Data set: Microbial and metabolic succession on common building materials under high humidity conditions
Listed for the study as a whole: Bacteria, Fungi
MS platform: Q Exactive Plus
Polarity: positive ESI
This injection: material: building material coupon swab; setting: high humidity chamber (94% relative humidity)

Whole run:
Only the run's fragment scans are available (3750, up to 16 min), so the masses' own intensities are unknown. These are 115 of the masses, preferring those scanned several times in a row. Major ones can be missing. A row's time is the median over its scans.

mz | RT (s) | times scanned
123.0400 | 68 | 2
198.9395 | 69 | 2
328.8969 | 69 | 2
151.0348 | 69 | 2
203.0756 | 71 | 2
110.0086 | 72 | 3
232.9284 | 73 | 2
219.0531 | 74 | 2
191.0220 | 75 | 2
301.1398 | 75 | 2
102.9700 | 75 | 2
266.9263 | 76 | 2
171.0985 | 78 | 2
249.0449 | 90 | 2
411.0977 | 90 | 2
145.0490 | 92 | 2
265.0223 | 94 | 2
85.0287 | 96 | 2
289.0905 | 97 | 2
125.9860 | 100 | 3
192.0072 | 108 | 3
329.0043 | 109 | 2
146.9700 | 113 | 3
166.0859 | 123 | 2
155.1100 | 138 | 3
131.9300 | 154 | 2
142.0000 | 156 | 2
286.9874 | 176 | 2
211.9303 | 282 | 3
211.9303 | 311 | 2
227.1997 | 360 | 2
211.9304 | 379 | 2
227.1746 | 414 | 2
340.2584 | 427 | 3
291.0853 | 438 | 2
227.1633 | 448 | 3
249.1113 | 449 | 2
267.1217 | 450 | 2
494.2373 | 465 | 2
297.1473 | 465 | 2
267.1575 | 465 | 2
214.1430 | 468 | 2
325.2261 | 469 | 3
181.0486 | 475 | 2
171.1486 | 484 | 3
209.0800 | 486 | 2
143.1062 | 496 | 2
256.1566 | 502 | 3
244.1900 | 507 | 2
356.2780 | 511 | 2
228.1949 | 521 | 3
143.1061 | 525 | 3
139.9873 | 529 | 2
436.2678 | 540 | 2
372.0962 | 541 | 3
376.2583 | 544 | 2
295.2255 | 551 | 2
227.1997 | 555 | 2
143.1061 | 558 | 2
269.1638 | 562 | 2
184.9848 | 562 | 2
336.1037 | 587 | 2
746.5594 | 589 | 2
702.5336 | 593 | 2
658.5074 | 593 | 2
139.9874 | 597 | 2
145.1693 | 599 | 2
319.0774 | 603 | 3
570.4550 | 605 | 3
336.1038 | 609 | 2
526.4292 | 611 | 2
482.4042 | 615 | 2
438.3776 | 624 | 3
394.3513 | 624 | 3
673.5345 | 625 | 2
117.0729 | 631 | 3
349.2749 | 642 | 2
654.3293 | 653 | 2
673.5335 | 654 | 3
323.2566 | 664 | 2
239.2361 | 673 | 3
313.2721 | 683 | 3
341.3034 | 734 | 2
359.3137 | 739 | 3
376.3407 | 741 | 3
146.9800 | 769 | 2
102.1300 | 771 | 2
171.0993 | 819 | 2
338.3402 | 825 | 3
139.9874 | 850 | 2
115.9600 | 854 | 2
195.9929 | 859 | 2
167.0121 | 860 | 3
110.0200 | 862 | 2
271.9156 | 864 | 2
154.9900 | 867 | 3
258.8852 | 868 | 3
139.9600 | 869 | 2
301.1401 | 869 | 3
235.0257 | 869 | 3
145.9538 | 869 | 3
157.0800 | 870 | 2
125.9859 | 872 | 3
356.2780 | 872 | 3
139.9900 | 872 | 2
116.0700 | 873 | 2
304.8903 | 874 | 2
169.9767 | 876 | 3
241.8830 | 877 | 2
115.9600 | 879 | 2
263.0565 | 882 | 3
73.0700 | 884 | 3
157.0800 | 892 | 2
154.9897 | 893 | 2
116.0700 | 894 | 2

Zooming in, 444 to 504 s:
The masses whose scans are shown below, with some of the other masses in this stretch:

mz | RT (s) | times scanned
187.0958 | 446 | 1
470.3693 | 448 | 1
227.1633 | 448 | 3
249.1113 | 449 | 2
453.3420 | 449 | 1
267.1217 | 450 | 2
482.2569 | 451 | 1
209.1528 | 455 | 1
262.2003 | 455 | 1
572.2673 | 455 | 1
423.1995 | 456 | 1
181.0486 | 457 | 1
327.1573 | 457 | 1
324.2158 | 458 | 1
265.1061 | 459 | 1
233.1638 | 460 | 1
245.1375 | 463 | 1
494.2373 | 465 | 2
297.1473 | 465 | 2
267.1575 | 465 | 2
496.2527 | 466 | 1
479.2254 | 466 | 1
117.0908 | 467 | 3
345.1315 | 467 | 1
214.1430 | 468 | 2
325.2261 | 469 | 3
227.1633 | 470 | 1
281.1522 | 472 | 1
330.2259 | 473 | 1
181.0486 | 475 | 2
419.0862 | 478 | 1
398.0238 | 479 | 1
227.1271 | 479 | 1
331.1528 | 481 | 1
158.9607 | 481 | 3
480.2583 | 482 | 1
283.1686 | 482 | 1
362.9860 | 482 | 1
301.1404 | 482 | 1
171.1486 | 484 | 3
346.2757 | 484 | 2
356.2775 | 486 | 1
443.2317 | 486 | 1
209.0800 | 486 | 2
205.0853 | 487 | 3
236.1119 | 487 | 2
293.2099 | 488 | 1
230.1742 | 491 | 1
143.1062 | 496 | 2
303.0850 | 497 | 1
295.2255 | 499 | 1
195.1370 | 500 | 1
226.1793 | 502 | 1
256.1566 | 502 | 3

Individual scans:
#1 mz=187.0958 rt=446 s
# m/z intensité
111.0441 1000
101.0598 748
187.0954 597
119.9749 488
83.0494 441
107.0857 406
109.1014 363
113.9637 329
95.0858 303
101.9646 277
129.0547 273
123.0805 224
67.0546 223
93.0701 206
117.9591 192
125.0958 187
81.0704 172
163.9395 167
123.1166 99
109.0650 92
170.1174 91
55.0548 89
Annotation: Ion formula C9H15O4+; adduct and structure open. (p = 0.99).
Peaks:
55.0548 = C4H7+ (C5H8O4 lost)
67.0546 = C5H7+ (C4H8O4 lost)
81.0704 = C6H9+ (C3H6O4 lost)
83.0494 = C5H7O+ (C4H8O3 lost)
93.0701 = C7H9+ (C2H6O4 lost)
95.0858 = C7H11+ (C2H4O4 lost)
101.0598 = C5H9O2+ (C4H6O2 lost)
107.0857 = C8H11+ (CH4O4 lost)
109.0650 = C7H9O+ (C2H6O3 lost)
109.1014 = C8H13+ (CH2O4 lost)
111.0441 = C6H7O2+ (C3H8O2 lost)
123.0805 = C8H11O+ (CH2O2 + H2O lost)
125.0958 = C8H13O+ (CH2O3 lost)
129.0547 = C6H9O3+ (C3H6O lost)
187.0954 = C9H15O4+ (precursor)

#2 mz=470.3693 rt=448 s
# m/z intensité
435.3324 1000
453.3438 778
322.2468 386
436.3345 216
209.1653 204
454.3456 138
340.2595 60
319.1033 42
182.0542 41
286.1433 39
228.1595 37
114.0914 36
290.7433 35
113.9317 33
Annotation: [M+NH4]+ of C24H44N4O4; best candidate, uncertain: O=C1CCCCCNC(=O)CCCCCNC(=O)CCCCCNC(=O)CCCCCN1. (p = 0.60).
Structure candidates for C24H44N4O4 [M+NH4]+, most likely first:
O=C1CCCCCNC(=O)CCCCCNC(=O)CCCCCNC(=O)CCCCCN1: 0.60
something else: 0.40
Peaks:
209.1653 = C12H21N2O+
340.2595 = C18H34N3O3+ (C6H14N2O lost)
435.3324 = C24H43N4O3+ (H2O + NH3 lost)
453.3438 = C24H45N4O4+ (NH3 lost)

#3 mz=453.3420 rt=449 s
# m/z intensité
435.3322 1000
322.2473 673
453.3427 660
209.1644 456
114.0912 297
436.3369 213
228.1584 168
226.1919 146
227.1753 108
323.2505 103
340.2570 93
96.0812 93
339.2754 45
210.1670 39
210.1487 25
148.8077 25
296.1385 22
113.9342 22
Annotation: Elutes with scan 2, and the two masses fit one molecule, C24H44N4O4, as [M+NH4]+ there and [M+H]+ here. The ion is then C24H45N4O4+.
Peaks:
96.0812 = C6H10N+
114.0912 = C6H12NO+
209.1644 = C12H21N2O+
226.1919 = C12H24N3O+
227.1753 = C12H23N2O2+
228.1584 = C12H22NO3+
322.2473 = C18H32N3O2+ (C6H13NO2 lost)
339.2754 = C18H35N4O2+ (C6H10O2 lost)
340.2570 = C18H34N3O3+ (C6H11NO lost)
435.3322 = C24H43N4O3+ (H2O lost)
453.3427 = C24H45N4O4+ (precursor)

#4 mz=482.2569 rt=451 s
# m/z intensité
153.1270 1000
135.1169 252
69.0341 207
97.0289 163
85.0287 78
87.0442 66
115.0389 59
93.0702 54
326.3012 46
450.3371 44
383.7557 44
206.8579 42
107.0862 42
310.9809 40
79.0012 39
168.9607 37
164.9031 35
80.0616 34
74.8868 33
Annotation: Likely formula C21H36O11 ([M+NH4]+, ion C21H40NO11+). (p = 0.96).
Peaks:
69.0341 = C4H5O+
85.0287 = C4H5O2+
87.0442 = C4H7O2+
93.0702 = C7H9+
97.0289 = C5H5O2+
107.0862 = C8H11+
115.0389 = C5H7O3+
135.1169 = C10H15+
153.1270 = C10H17O+

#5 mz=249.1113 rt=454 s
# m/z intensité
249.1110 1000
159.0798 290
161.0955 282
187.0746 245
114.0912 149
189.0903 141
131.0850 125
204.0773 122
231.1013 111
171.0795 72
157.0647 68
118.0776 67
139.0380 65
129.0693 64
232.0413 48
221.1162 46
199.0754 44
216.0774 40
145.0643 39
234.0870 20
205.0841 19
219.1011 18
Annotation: Ion formula C14H17O4+; adduct and structure open. May be an in-source fragment. (p = 1.00).
Peaks:
118.0776 = C9H10+•
129.0693 = C10H9+ (C4H8O4 lost)
131.0850 = C10H11+ (C4H6O4 lost)
139.0380 = C7H7O3+ (C7H10O lost)
145.0643 = C10H9O+ (C4H8O3 lost)
157.0647 = C11H9O+ (C3H8O3 lost)
159.0798 = C11H11O+ (C3H6O3 lost)
161.0955 = C11H13O+ (C3H4O3 lost)
171.0795 = C12H11O+ (C2H6O3 lost)
187.0746 = C12H11O2+ (C2H6O2 lost)
189.0903 = C12H13O2+ (C2H4O2 lost)
199.0754 = C13H11O2+
204.0773 = C12H12O3+•
216.0774 = C13H12O3+•
219.1011 = C13H15O3+ (CH2O lost)
221.1162 = C13H17O3+ (CO lost)
231.1013 = C14H15O3+ (H2O lost)
249.1110 = C14H17O4+ (precursor)

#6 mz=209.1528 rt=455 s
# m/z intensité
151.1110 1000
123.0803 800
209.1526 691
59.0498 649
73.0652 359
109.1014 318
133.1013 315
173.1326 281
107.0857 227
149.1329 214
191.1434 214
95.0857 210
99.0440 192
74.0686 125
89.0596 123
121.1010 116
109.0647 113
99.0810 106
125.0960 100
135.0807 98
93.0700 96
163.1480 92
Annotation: Ion formula C13H21O2+; adduct and structure open. (p = 1.00).
Peaks:
59.0498 = C3H7O+ (C10H14O lost)
73.0652 = C4H9O+ (C9H12O lost)
93.0700 = C7H9+ (C6H12O2 lost)
95.0857 = C7H11+ (C6H10O2 lost)
99.0440 = C5H7O2+ (C8H14 lost)
99.0810 = C6H11O+ (C7H10O lost)
107.0857 = C8H11+ (C5H10O2 lost)
109.0647 = C7H9O+ (C6H12O lost)
109.1014 = C8H13+ (C5H8O2 lost)
121.1010 = C9H13+ (C4H8O2 lost)
123.0803 = C8H11O+ (C5H10O lost)
125.0960 = C8H13O+ (C5H8O lost)
133.1013 = C10H13+ (C3H8O2 lost)
135.0807 = C9H11O+ (C4H10O lost)
149.1329 = C11H17+ (C2H4O2 lost)
151.1110 = C10H15O+ (C3H6O lost)
163.1480 = C12H19+ (CH2O2 lost)
173.1326 = C13H17+ (2 H2O lost)
191.1434 = C13H19O+ (H2O lost)
209.1526 = C13H21O2+ (precursor)

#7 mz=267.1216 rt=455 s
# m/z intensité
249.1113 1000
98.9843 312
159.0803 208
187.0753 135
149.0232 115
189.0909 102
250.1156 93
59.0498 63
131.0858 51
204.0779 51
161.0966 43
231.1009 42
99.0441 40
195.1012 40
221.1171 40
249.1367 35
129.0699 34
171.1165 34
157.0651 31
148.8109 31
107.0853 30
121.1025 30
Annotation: Likely formula C14H18O5 ([M+H]+, ion C14H19O5+). (p = 0.91).
Peaks:
59.0498 = C3H7O+
99.0441 = C5H7O2+ (C9H12O3 lost)
131.0858 = C10H11+ (C4H8O5 lost)
149.0232 = C8H5O3+ (C6H14O2 lost)
159.0803 = C11H11O+ (C3H8O4 lost)
161.0966 = C11H13O+ (C3H6O4 lost)
187.0753 = C12H11O2+
189.0909 = C12H13O2+ (C2H6O3 lost)
231.1009 = C14H15O3+ (2 H2O lost)
249.1113 = C14H17O4+ (H2O lost)

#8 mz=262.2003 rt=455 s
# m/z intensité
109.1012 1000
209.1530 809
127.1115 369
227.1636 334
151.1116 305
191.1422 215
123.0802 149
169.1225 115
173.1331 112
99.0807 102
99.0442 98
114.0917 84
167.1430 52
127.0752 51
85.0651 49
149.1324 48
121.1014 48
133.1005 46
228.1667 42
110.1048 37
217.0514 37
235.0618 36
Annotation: Likely formula C13H24O4 ([M+NH4]+, ion C13H28NO4+). (p = 0.97).
Structure candidates for C13H24O4 [M+NH4]+, most likely first:
CC(=O)CCC(O)C1(C)CCC(C(C)(C)O)O1: 0.11
something else: 0.89
Peaks:
85.0651 = C5H9O+ (C8H19NO3 lost)
99.0442 = C5H7O2+
99.0807 = C6H11O+ (C7H17NO3 lost)
109.1012 = C8H13+
121.1014 = C9H13+
123.0802 = C8H11O+
127.0752 = C7H11O2+
127.1115 = C8H15O+ (C5H13NO3 lost)
133.1005 = C10H13+
149.1324 = C11H17+
151.1116 = C10H15O+
167.1430 = C11H19O+
169.1225 = C10H17O2+
173.1331 = C13H17+
191.1422 = C13H19O+
209.1530 = C13H21O2+ (2 H2O + NH3 lost)
227.1636 = C13H23O3+ (H2O + NH3 lost)

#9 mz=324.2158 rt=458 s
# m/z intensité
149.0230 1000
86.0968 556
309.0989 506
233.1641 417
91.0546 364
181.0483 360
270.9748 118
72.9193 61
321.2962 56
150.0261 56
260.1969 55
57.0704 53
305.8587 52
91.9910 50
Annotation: Ion formula C18H30NO4+; adduct and structure open. (p = 0.98). Likely class: Benzene and substituted derivatives.
Peaks:
57.0704 = C4H9+
91.0546 = C7H7+
149.0230 = C8H5O3+
181.0483 = C9H9O4+ (C9H21N lost)

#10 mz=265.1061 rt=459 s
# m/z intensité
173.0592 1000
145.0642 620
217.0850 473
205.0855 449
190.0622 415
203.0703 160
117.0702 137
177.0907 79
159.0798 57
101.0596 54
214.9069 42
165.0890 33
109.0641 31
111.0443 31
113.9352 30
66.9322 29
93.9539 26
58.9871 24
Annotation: Ion formula C14H17O5+; adduct and structure open. (p = 1.00).
Peaks:
101.0596 = C5H9O2+ (C9H8O3 lost)
117.0702 = C9H9+ (C5H8O5 lost)
145.0642 = C10H9O+ (C4H8O4 lost)
159.0798 = C11H11O+ (C3H6O4 lost)
173.0592 = C11H9O2+ (C3H8O3 lost)
177.0907 = C11H13O2+ (C3H4O3 lost)
190.0622 = C11H10O3+•
203.0703 = C12H11O3+ (C2H6O2 lost)
205.0855 = C12H13O3+ (C2H4O2 lost)
217.0850 = C13H13O3+ (CH4O2 lost)

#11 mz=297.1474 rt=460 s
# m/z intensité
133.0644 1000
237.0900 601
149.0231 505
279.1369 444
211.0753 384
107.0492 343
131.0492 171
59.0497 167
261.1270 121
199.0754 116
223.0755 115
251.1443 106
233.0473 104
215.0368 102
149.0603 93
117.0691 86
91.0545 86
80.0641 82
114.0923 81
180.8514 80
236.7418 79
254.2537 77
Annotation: Ion formula C19H21O3+; adduct and structure open. (p = 1.00).
Peaks:
59.0497 = C3H7O+
91.0545 = C7H7+
107.0492 = C7H7O+ (C12H14O2 lost)
117.0691 = C9H9+ (C10H12O3 lost)
131.0492 = C9H7O+ (C10H14O2 lost)
133.0644 = C9H9O+ (C10H12O2 lost)
149.0231 = C8H5O3+ (C11H16 lost)
149.0603 = C9H9O2+ (C10H12O lost)
199.0754 = C13H11O2+ (C6H10O lost)
211.0753 = C14H11O2+ (C5H10O lost)
223.0755 = C15H11O2+ (C4H10O lost)
237.0900 = C16H13O2+ (C3H8O lost)
251.1443 = C18H19O+ (CH2O2 lost)
261.1270 = C19H17O+ (2 H2O lost)
279.1369 = C19H19O2+ (H2O lost)

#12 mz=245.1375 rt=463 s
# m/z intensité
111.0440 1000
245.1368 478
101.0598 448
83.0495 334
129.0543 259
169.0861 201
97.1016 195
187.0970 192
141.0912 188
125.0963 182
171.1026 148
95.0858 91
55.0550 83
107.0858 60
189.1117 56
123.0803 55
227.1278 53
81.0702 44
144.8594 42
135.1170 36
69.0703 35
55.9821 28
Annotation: Ion formula C12H21O5+; adduct and structure open. (p = 0.99).
Peaks:
55.0550 = C4H7+ (C8H14O5 lost)
81.0702 = C6H9+ (C6H12O5 lost)
83.0495 = C5H7O+ (C7H14O4 lost)
95.0858 = C7H11+ (C5H10O5 lost)
97.1016 = C7H13+ (C5H8O5 lost)
101.0598 = C5H9O2+ (C7H12O3 lost)
107.0858 = C8H11+ (C4H10O5 lost)
111.0440 = C6H7O2+ (C6H14O3 lost)
123.0803 = C8H11O+ (C4H10O4 lost)
125.0963 = C8H13O+ (C4H8O4 lost)
129.0543 = C6H9O3+ (C6H12O2 lost)
141.0912 = C8H13O2+ (C4H8O3 lost)
169.0861 = C9H13O3+ (C3H8O2 lost)
171.1026 = C9H15O3+ (C3H6O2 lost)
187.0970 = C9H15O4+ (C3H6O lost)
189.1117 = C9H17O4+ (C3H4O lost)
227.1278 = C12H19O4+ (H2O lost)
245.1368 = C12H21O5+ (precursor)

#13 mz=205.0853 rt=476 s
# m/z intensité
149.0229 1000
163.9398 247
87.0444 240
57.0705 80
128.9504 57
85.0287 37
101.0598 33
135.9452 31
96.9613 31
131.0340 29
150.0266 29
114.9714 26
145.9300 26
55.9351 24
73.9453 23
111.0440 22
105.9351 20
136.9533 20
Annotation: [M+H-H2O]+ of C12H14O4; best candidate, uncertain: Monobutyl phthalate, CCCCOC(=O)c1ccccc1C(=O)O. (p = 0.64).
Structure candidates for C12H14O4 [M+H-H2O]+, most likely first:
Monobutyl phthalate, CCCCOC(=O)c1ccccc1C(=O)O: 0.64
something else: 0.36
Peaks:
57.0705 = C4H9+ (C8H4O3 lost)
87.0444 = C4H7O2+ (C8H6O lost)
149.0229 = C8H5O3+ (C4H8 lost)

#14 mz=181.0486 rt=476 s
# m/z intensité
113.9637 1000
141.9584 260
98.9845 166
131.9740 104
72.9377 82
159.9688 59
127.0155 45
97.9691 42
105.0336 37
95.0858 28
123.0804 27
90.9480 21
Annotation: Ion formula probably C9H9O4+. This scan alone may not settle the call. Some main peaks are unassigned, so the spectrum may be mixed.

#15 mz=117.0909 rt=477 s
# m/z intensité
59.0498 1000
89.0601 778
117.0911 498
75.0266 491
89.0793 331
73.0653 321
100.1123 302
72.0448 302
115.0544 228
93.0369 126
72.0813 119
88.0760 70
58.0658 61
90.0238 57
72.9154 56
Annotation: Ion formula probably C6H13O2+. May be an in-source fragment. (p = 0.76).
Peaks:
59.0498 = C3H7O+ (C3H6O lost)
73.0653 = C4H9O+ (C2H4O lost)
89.0601 = C4H9O2+ (C2H4 lost)
117.0911 = C6H13O2+ (precursor)

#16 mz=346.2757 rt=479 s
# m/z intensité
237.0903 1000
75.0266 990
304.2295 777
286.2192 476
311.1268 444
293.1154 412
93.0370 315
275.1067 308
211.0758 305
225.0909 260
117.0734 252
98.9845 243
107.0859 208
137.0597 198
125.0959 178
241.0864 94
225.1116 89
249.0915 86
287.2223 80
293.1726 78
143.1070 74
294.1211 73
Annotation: Mass differences fit C3H6 to 304.2295. Low-mass fragments fit 143.1070 C8H15O2+, 107.0859 C8H11+.

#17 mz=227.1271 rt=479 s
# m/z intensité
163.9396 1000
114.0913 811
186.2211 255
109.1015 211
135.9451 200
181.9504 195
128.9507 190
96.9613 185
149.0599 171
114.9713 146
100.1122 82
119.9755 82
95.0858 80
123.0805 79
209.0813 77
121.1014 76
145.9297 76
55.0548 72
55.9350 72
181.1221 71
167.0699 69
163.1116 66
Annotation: Likely formula C12H18O4 ([M+H]+, ion C12H19O4+). Some main peaks are unassigned, so the spectrum may be mixed.

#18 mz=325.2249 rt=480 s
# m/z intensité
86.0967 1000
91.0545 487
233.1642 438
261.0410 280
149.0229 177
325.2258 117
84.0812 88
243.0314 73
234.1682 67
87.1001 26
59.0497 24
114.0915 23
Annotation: Likely Denatonium, CC[N+](CC)(CC(=O)Nc1c(C)cccc1C)Cc1ccccc1 (C21H29N2O, [M]+). (p = 0.88). Likely class: Carboxylic acids and derivatives.
Structure candidates for C21H29N2O [M]+, most likely first:
Denatonium, CC[N+](CC)(CC(=O)Nc1c(C)cccc1C)Cc1ccccc1: 0.88
something else: 0.12
Peaks:
84.0812 = C5H10N+
86.0967 = C5H12N+
91.0545 = C7H7+ benzyl/tropylium
233.1642 = C14H21N2O+ (C7H8 lost)
325.2258 = C21H29N2O+ (precursor)

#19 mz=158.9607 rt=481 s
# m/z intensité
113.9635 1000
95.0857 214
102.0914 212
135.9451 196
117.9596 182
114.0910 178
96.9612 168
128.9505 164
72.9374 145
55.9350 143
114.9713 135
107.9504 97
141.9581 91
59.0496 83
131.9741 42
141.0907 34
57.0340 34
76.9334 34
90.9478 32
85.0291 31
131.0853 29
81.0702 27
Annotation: Likely iron adduct ion: FeC3H5NO3+. (p = 0.97)

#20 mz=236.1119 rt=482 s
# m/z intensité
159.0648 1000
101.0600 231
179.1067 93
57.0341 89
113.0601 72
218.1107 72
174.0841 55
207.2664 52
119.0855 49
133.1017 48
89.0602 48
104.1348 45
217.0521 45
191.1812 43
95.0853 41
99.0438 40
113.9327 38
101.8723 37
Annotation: Likely triacetin, CC(=O)OCC(COC(C)=O)OC(C)=O (C9H14O6, [M+NH4]+). (p = 0.72). Likely class: Carboxylic acids and derivatives.
Structure candidates for C9H14O6 [M+NH4]+, most likely first:
triacetin, CC(=O)OCC(COC(C)=O)OC(C)=O: 0.72
1,1-diacetyloxypropan-2-yl acetate, CC(=O)OC(C)C(OC(C)=O)OC(C)=O: 0.06
something else: 0.22
Peaks:
57.0341 = C3H5O+ (C6H13NO5 lost)
89.0602 = C4H9O2+ (C5H9NO4 lost)
95.0853 = C7H11+ (C2H7NO6 lost)
99.0438 = C5H7O2+ (C4H11NO4 lost)
101.0600 = C5H9O2+ (C4H9NO4 lost)
113.0601 = C6H9O2+ (C3H9NO4 lost)
159.0648 = C7H11O4+ (C2H7NO2 lost)

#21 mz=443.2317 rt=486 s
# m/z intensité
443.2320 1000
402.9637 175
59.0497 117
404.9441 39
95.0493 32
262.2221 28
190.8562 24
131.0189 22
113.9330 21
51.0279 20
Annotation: Ion formula probably C28H31N2O3+. This scan alone may not settle the call.

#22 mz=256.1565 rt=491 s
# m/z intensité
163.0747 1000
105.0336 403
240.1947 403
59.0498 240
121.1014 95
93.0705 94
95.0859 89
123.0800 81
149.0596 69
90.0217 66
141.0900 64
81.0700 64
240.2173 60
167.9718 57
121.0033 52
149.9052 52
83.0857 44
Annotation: Low-mass fragments fit 121.1014 C9H13+, 95.0859 C7H11+, 93.0705 C7H9+, 81.0700 C6H9+, 59.0498 C3H7O+.

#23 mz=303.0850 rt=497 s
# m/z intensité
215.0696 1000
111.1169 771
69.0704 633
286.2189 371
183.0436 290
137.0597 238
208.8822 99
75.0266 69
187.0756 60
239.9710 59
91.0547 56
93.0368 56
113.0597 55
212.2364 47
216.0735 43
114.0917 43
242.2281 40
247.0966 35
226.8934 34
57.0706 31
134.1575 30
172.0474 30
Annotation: Likely formula C16H14O6 ([M+H]+, ion C16H15O6+). (p = 0.93).
Structure candidates for C16H14O6 [M+H]+, most likely first:
COc1cc(C=O)cc(-c2cc(C=O)cc(OC)c2O)c1O: 0.44
COC(=O)c1ccc(O)c(-c2cc(C(=O)OC)ccc2O)c1: 0.05
something else: 0.51
Peaks:
69.0704 = C5H9+
91.0547 = C7H7+
113.0597 = C6H9O2+ (C10H6O4 lost)
137.0597 = C8H9O2+ (C8H6O4 lost)
183.0436 = C12H7O2+ (C4H8O4 lost)
187.0756 = C12H11O2+ (C4H4O4 lost)
215.0696 = C13H11O3+ (C3H4O3 lost)

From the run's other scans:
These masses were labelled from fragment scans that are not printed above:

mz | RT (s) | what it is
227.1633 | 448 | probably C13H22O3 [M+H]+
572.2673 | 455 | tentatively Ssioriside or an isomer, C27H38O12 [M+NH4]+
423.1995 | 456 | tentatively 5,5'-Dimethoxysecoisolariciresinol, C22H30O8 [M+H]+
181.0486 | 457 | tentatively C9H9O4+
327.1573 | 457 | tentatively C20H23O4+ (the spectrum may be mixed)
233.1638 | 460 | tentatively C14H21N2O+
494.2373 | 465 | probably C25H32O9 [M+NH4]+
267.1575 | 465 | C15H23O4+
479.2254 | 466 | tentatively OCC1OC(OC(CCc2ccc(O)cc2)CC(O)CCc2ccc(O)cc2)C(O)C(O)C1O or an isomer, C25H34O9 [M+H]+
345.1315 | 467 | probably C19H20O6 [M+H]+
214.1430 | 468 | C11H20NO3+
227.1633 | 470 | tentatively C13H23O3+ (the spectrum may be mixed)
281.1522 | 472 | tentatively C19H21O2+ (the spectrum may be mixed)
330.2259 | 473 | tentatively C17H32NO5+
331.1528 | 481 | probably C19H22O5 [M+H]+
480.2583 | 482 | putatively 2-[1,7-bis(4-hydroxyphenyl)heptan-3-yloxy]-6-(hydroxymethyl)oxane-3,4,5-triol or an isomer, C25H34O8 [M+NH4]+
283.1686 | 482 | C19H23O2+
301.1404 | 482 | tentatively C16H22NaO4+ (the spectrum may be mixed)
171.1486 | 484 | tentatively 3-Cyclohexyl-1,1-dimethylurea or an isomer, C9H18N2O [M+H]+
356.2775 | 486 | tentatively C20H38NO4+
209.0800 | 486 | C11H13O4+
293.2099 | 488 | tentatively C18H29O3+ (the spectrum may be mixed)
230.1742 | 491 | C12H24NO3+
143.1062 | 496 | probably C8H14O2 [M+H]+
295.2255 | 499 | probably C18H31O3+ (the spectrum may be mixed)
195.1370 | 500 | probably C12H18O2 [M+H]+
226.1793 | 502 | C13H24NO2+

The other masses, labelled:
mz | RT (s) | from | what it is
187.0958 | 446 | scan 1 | C9H15O4+
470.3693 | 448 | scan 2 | tentatively O=C1CCCCCNC(=O)CCCCCNC(=O)CCCCCNC(=O)CCCCCN1, C24H44N4O4 [M+NH4]+, usually a lab contaminant
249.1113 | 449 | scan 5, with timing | probably [M+H-H2O]+ of the molecule that gives 267.1217 (C14H18O5)
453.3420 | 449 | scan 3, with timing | probably [M+H]+ of the molecule that gives 470.3693 (tentatively O=C1CCCCCNC(=O)CCCCCNC(=O)CCCCCNC(=O)CCCCCN1), usually a lab contaminant
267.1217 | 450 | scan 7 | probably C14H18O5 [M+H]+
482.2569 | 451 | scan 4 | probably C21H36O11 [M+NH4]+
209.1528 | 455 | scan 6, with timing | probably [M+H-2H2O]+ of the molecule that gives 262.2003 (C13H24O4)
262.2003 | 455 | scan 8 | probably C13H24O4 [M+NH4]+
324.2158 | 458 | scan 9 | C18H30NO4+
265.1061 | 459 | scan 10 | C14H17O5+
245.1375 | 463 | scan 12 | C12H21O5+
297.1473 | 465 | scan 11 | C19H21O3+
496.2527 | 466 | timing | probably [M+NH4]+ of the molecule that gives 479.2254 (C25H34O9)
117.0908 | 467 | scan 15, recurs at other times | tentatively C6H13O2+ (perhaps background, or a peak's tail)
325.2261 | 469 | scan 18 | likely Denatonium, C21H29N2O [M]+, usually a lab contaminant
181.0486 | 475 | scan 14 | tentatively C9H9O4+ (the spectrum may be mixed)
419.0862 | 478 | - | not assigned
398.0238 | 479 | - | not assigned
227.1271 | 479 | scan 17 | probably C12H18O4 [M+H]+ (the spectrum may be mixed)
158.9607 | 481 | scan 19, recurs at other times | probably an iron adduct ion (perhaps background, or a peak's tail)
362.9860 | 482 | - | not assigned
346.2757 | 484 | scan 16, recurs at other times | not assigned (perhaps background, or a peak's tail)
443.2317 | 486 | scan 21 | tentatively C28H31N2O3+
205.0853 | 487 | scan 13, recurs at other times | tentatively Monobutyl phthalate, C12H14O4 [M+H-H2O]+, usually a lab contaminant (perhaps background, or a peak's tail)
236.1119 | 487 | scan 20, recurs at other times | likely triacetin, C9H14O6 [M+NH4]+ (perhaps background, or a peak's tail)
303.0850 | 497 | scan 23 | probably C16H14O6 [M+H]+
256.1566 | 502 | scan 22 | not assigned

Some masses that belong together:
- At 448 s, 2 masses probably come from one molecule, tentatively O=C1CCCCCNC(=O)CCCCCNC(=O)CCCCCNC(=O)CCCCCN1 (C24H44N4O4), usually a lab contaminant: 470.3693 [M+NH4]+ and 453.3420 [M+H]+.
- At 450 s, 2 masses probably come from one molecule, C14H18O5: 267.1217 [M+H]+ and 249.1113 [M+H-H2O]+.
- At 455 s, 2 masses probably come from one molecule, C13H24O4: 262.2003 [M+NH4]+ and 209.1528 [M+H-2H2O]+.
- At 466 s, 2 masses probably come from one molecule, tentatively OCC1OC(OC(CCc2ccc(O)cc2)CC(O)CCc2ccc(O)cc2)C(O)C(O)C1O or an isomer (C25H34O9): 479.2254 [M+H]+ and 496.2527 [M+NH4]+.